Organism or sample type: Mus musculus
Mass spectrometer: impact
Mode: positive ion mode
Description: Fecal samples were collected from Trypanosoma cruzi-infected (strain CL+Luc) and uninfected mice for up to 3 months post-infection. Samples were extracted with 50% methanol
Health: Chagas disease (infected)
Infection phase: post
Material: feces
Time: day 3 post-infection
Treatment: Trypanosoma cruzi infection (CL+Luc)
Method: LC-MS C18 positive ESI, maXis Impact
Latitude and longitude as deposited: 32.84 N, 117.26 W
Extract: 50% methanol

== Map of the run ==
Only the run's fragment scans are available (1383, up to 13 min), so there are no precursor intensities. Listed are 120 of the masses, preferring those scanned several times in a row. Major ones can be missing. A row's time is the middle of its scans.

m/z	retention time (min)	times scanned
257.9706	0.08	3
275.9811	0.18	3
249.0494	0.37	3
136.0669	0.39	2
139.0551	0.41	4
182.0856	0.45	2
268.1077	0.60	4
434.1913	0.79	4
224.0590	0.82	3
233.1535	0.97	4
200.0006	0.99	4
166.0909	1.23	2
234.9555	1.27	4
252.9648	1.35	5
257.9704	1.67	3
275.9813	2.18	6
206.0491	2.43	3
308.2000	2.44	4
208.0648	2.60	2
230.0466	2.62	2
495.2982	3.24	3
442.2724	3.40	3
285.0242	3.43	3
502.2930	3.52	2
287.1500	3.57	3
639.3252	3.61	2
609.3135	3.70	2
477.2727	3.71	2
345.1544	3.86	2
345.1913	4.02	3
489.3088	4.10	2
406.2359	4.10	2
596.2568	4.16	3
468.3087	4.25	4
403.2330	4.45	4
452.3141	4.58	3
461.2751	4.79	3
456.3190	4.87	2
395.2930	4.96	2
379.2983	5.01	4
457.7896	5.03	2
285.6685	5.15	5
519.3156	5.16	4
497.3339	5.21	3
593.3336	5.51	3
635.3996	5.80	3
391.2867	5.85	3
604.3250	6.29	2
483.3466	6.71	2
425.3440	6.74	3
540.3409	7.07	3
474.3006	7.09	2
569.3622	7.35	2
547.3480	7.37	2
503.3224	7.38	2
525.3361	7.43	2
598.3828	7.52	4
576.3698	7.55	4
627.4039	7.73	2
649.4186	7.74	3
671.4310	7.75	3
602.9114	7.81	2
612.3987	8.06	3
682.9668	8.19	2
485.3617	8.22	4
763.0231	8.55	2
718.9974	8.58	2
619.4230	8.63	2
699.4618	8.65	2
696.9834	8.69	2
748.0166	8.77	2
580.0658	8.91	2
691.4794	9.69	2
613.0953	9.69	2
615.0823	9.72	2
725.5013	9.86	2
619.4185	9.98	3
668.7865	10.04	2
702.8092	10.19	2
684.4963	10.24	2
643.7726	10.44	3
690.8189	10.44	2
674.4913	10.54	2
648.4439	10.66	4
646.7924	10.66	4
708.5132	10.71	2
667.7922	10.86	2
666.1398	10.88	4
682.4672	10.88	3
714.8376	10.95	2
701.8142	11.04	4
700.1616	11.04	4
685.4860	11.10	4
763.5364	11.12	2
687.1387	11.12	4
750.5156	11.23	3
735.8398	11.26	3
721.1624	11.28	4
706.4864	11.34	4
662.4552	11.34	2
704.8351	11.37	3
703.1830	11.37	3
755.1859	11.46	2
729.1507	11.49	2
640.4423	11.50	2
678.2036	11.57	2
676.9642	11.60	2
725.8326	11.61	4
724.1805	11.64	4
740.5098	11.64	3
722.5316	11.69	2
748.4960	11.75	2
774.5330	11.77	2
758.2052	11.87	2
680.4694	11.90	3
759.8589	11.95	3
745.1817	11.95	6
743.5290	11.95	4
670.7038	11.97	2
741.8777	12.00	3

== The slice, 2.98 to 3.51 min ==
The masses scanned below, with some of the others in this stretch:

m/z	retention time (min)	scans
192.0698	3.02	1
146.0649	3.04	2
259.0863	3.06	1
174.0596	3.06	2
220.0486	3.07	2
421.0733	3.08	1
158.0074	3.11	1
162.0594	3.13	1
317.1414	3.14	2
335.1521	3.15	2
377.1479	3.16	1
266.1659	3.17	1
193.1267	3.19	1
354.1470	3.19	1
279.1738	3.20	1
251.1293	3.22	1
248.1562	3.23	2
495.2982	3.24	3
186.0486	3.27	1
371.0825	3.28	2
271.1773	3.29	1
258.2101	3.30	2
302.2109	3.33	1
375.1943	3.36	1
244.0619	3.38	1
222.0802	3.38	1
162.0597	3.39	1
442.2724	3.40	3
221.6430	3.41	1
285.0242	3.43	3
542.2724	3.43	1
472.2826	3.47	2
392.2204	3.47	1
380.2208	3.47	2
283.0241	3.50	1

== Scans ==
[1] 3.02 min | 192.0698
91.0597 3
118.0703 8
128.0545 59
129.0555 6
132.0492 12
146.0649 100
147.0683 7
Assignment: Mass differences fit CH2O2 to 146.0649, C2H4O2 to 132.0492, CH2O2 + H2O to 128.0545. Peaks explained: 146.0649 C6H12NOS+, 128.0545 C6H10NS+. Tentatively N-acetyl-dl-methionine, CSCCC(NC(C)=O)C(=O)O (C7H13NO3S, [M+H]+). (p = 0.52). Class: Carboxylic acids and derivatives.
Structure candidates for C7H13NO3S [M+H]+, most likely first:
- N-acetyl-dl-methionine, CSCCC(NC(C)=O)C(=O)O: 52%
- CC(=O)CNC(CCS)C(=O)O: 5%
- other: 43%

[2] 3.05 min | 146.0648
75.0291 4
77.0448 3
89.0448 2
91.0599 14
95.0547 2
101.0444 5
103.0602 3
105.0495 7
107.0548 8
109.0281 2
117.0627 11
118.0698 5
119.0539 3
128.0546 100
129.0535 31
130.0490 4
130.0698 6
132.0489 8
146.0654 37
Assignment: Mass differences fit H2O to 128.0546. Ion C6H12NOS+, likely [M+H]+ of C6H11NOS; structure open. A better scan would help confirm this. (p = 0.82)

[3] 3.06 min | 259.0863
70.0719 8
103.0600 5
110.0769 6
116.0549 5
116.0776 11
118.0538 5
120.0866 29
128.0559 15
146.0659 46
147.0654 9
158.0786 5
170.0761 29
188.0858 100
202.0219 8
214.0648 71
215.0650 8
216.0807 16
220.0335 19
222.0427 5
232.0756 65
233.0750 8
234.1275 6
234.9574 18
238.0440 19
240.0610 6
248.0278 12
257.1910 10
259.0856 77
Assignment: Mass differences fit HCN to 232.0756, HNCO to 216.0807, CH3NO to 214.0648. No confident formula. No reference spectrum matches.

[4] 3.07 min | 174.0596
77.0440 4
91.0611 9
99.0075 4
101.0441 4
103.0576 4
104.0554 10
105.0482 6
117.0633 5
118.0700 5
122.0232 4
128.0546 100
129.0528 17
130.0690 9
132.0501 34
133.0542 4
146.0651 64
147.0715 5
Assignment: Mass differences fit CO to 146.0651, C2H2O to 132.0501, CH2O2 to 128.0546. Best ion formula, uncertain: C7H12NO2S+. Another ion of the same compound would help confirm this. (p = 0.84)

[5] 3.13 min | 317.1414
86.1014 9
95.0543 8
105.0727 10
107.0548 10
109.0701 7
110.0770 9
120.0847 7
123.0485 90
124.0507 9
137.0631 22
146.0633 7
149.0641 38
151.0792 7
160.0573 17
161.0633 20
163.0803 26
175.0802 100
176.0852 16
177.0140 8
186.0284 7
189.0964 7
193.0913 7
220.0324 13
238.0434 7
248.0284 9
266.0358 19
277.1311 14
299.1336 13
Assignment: Best ion formula, uncertain: C18H21O5+. A better scan would help confirm this. Much of the strong signal is not assigned to this ion.

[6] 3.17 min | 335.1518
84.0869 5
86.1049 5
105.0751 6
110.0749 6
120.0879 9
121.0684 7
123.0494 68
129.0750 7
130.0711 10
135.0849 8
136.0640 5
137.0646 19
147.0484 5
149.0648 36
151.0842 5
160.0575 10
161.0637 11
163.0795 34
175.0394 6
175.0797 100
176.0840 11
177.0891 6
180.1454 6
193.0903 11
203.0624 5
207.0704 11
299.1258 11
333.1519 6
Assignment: Ion C18H23O6+, likely [M+H]+ of C18H22O6; structure open. Much of the strong signal is not assigned to this ion.

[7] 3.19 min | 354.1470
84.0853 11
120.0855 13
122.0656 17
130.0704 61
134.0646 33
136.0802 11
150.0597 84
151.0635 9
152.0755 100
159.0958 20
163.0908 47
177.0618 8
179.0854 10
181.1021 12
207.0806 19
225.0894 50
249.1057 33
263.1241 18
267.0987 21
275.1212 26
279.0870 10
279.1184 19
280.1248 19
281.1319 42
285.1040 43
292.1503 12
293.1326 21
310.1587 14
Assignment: Mass differences fit CO2 to 310.1587. Assigned ions: 281.1319 C17H17N2O2+, 249.1057 C16H13N2O+, 225.0894 C10H13N2O4+. Best ion formula, uncertain: C19H20N3O4+. Much of the strong signal is not assigned to this ion.

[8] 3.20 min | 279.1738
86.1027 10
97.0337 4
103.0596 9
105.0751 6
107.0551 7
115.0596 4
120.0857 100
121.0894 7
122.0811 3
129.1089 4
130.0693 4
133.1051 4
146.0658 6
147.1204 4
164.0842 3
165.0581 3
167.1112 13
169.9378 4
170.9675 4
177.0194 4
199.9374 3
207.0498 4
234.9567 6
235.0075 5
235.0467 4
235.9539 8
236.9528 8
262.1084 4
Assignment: Best ion formula, uncertain: C15H23N2O3+. Much of the strong signal is not assigned to this ion.

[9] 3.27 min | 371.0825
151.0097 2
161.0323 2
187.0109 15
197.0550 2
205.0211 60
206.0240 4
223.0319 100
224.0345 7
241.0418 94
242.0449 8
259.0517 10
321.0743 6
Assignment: Reads as metal adduct ion. A better scan would help confirm this. (p = 0.68)

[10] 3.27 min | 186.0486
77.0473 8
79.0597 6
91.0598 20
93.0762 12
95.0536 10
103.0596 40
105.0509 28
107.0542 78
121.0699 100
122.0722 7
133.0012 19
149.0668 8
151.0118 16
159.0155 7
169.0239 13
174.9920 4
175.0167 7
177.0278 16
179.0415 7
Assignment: Mass differences fit H2O + NH3 to 151.0118. Low-mass fragments fit 169.0239 C6H5N2O4+. No confident formula. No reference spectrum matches.

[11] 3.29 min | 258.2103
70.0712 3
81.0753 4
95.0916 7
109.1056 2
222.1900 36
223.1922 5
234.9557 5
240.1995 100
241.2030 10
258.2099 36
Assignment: Mass differences fit H2O to 240.1995, 2 H2O to 222.1900. Best ion formula, uncertain: C14H28NO3+. A better scan would help confirm this. (p = 0.62).
Structure candidates for C14H27NO3 [M+H]+, most likely first:
- CC1NC(CCCCCCCC(=O)O)CCC1O: 11%
- other: 89%

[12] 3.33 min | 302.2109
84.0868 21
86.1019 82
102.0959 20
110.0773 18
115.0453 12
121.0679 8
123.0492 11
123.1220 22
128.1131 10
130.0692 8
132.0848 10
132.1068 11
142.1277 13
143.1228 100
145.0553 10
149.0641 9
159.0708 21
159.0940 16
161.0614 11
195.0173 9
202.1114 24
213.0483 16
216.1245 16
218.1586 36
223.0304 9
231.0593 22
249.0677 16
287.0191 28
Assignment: Best ion formula, uncertain: C14H28N3O4+. A better scan would help confirm this. Much of the strong signal is not assigned to this ion.

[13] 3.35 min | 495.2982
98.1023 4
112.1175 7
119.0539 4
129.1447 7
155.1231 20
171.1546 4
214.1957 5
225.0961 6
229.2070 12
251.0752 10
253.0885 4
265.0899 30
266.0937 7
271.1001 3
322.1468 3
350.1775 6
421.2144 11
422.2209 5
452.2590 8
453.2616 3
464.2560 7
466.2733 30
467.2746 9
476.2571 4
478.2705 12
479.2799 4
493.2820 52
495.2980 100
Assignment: Mass differences fit NH3 to 478.2705, CH5N to 464.2560. Ion C28H39N4O4+, likely [M+H]+ of C28H38N4O4; structure open. A better scan would help confirm this. (p = 0.83).
Structure candidates for C28H38N4O4 [M+H]+, most likely first:
- O=C1CC2NCCCNCCCCN(CCCN1)C(=O)CCc1ccc(O)c(c1)Oc1ccc2cc1 (in silico): 11%
- O=C1CC2NCCCNCCCCN(CCCN1)C(=O)C(Cc1ccc(O)cc1)c1cc2ccc1O (in silico): 3%
- other: 86%

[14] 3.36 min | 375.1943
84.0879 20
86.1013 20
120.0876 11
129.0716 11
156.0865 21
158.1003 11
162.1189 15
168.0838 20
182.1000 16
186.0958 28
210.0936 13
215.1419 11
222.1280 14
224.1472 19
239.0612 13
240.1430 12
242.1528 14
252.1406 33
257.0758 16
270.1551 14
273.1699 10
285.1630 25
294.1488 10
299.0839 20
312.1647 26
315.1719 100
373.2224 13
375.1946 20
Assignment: Mass differences fit C2H4O2 to 315.1719. Assigned ions: 315.1719 C18H23N2O3+, 252.1406 C17H18NO+. Best ion formula, uncertain: C20H27N2O5+.

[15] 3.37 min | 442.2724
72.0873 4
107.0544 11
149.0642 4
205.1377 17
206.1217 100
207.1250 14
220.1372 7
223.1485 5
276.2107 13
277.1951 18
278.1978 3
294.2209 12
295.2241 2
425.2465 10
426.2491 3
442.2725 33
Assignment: Mass differences fit NH3 to 425.2465. Best ion formula, uncertain: C25H36N3O4+. A better scan would help confirm this. Much of the strong signal is not assigned to this ion.

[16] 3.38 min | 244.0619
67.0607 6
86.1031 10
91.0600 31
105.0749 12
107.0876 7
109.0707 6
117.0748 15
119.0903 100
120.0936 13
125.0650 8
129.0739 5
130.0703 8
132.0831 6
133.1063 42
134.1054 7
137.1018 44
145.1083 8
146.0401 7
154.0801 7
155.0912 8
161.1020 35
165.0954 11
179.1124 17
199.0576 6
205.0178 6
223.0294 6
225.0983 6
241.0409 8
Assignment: Best ion formula, uncertain: C8H15NNaO4S+. Another ion of the same compound would help confirm this. Much of the strong signal is not assigned to this ion.

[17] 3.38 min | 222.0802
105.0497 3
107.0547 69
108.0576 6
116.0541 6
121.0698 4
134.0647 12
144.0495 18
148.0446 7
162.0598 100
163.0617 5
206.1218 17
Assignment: Mass differences fit C2H4O2 to 162.0598. Peaks explained: 162.0598 C6H12NO2S+, 148.0446 C5H10NO2S+, 144.0495 C6H10NOS+, 134.0647 C5H12NOS+, 116.0541 C5H10NS+, 107.0547 C4H11OS+. Ion C8H16NO4S+, likely [M+H]+ of C8H15NO4S; structure open. (p = 0.80)

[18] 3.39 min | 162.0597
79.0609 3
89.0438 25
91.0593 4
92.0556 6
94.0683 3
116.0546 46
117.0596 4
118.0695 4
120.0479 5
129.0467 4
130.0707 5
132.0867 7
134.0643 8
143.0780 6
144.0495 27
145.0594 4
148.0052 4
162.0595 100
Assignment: Mass differences fit H2O to 144.0495, CO to 134.0643, CH2O2 to 116.0546. Assigned ions: 144.0495 C6H10NOS+, 134.0643 C5H12NOS+, 120.0479 C4H10NOS+, 118.0695 C5H12NS+, 116.0546 C5H10NS+, 89.0438 C4H9S+. Ion C6H12NO2S+, likely [M+H]+ of C6H11NO2S; structure open. (p = 0.71)

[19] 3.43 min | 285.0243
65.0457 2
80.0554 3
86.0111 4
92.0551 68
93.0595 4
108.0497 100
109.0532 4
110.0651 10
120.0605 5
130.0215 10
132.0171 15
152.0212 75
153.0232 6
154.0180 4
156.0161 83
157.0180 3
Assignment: Best ion formula, uncertain: C10H10ClN4O2S+. Much of the strong signal is not assigned to this ion.

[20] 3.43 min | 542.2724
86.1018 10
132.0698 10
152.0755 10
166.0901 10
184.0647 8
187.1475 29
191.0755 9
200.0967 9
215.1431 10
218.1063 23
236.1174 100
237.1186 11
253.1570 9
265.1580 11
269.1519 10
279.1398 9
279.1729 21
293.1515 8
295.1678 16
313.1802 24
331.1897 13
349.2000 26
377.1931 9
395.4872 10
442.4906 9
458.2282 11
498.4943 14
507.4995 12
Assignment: Fragment formulas: 295.1678 C15H23N2O4+, 279.1729 C15H23N2O3+, 279.1398 C19H19O2+, 269.1519 C13H21N2O4+, 253.1570 C13H21N2O3+, 187.1475 C14H19+. Ion C25H40N3O10+, likely [M+H]+ of C25H39N3O10; structure open. (p = 0.90).
Structure candidates for C25H39N3O10 [M+H]+, most likely first:
- CC(C)CC(NC(=O)C(NCC(=O)C(O)C(O)C(O)CO)C(C)O)C(=O)NC(Cc1ccccc1)C(=O)O (in silico): 15%
- CCC(C)C(NC(=O)C(NCC(=O)C(O)C(O)C(O)CO)C(C)O)C(=O)NC(Cc1ccccc1)C(=O)O (in silico): 3%
- other: 82%

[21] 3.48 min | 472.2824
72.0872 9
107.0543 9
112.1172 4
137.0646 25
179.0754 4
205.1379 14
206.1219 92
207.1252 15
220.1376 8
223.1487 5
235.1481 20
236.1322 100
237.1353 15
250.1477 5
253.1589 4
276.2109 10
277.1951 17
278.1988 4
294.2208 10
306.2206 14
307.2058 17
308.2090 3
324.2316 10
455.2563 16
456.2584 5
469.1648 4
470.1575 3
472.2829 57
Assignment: Mass differences fit NH3 to 455.2563. Peaks explained: 455.2563 C26H35N2O5+, 235.1481 C18H19+, 223.1487 C17H19+. Best ion formula, uncertain: C26H38N3O5+. (p = 0.64).
Structure candidates for C26H37N3O5 [M+H]+, most likely first:
- COc1cc(CCC(=O)NCCCN(CCCCN)C(=O)CCc2ccc(O)cc2)ccc1O (in silico): 7%
- COc1cc(CCC(=O)NCCCCNCCCNC(=O)CCc2ccc(O)cc2)ccc1O (in silico): 3%
- other: 90%

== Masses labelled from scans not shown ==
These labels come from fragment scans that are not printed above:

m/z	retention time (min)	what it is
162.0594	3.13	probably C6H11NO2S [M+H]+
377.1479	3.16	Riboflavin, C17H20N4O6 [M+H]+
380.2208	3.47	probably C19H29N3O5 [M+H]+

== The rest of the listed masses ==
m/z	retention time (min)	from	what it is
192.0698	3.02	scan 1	tentatively N-acetyl-dl-methionine, C7H13NO3S [M+H]+
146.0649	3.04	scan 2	probably C6H11NOS [M+H]+
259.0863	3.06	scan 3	not assigned
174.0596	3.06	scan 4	tentatively C7H12NO2S+
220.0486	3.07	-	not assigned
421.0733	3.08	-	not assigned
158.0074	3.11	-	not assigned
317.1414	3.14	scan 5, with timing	probably [M+H-H2O]+ of the molecule that gives 335.1521 (C18H22O6)
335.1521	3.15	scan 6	probably C18H22O6 [M+H]+ (the spectrum may be mixed)
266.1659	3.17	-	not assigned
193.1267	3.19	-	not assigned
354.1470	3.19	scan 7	tentatively C19H20N3O4+ (the spectrum may be mixed)
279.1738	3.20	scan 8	tentatively C15H23N2O3+ (the spectrum may be mixed)
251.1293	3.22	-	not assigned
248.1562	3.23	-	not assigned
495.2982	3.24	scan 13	probably C28H38N4O4 [M+H]+
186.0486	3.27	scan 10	not assigned
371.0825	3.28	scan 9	probably a metal adduct ion
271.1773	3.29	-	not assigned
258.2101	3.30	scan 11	tentatively C14H28NO3+
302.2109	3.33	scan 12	tentatively C14H28N3O4+ (the spectrum may be mixed)
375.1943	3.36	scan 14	tentatively C20H27N2O5+
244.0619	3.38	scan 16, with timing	probably [M+Na]+ of the molecule that gives 222.0802 (C8H15NO4S)
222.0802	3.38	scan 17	probably C8H15NO4S [M+H]+
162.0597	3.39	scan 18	probably C6H11NO2S [M+H]+
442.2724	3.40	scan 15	tentatively C25H36N3O4+ (the spectrum may be mixed)
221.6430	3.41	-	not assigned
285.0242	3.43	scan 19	tentatively C10H10ClN4O2S+ (the spectrum may be mixed)
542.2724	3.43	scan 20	probably C25H39N3O10 [M+H]+
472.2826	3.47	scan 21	tentatively C26H38N3O5+
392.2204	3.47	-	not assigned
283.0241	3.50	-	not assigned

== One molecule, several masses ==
- At 3.15 min, 2 masses probably come from one molecule, C18H22O6: 335.1521 [M+H]+ and 317.1414 [M+H-H2O]+.
- At 3.38 min, 2 masses probably come from one molecule, C8H15NO4S: 222.0802 [M+H]+ and 244.0619 [M+Na]+.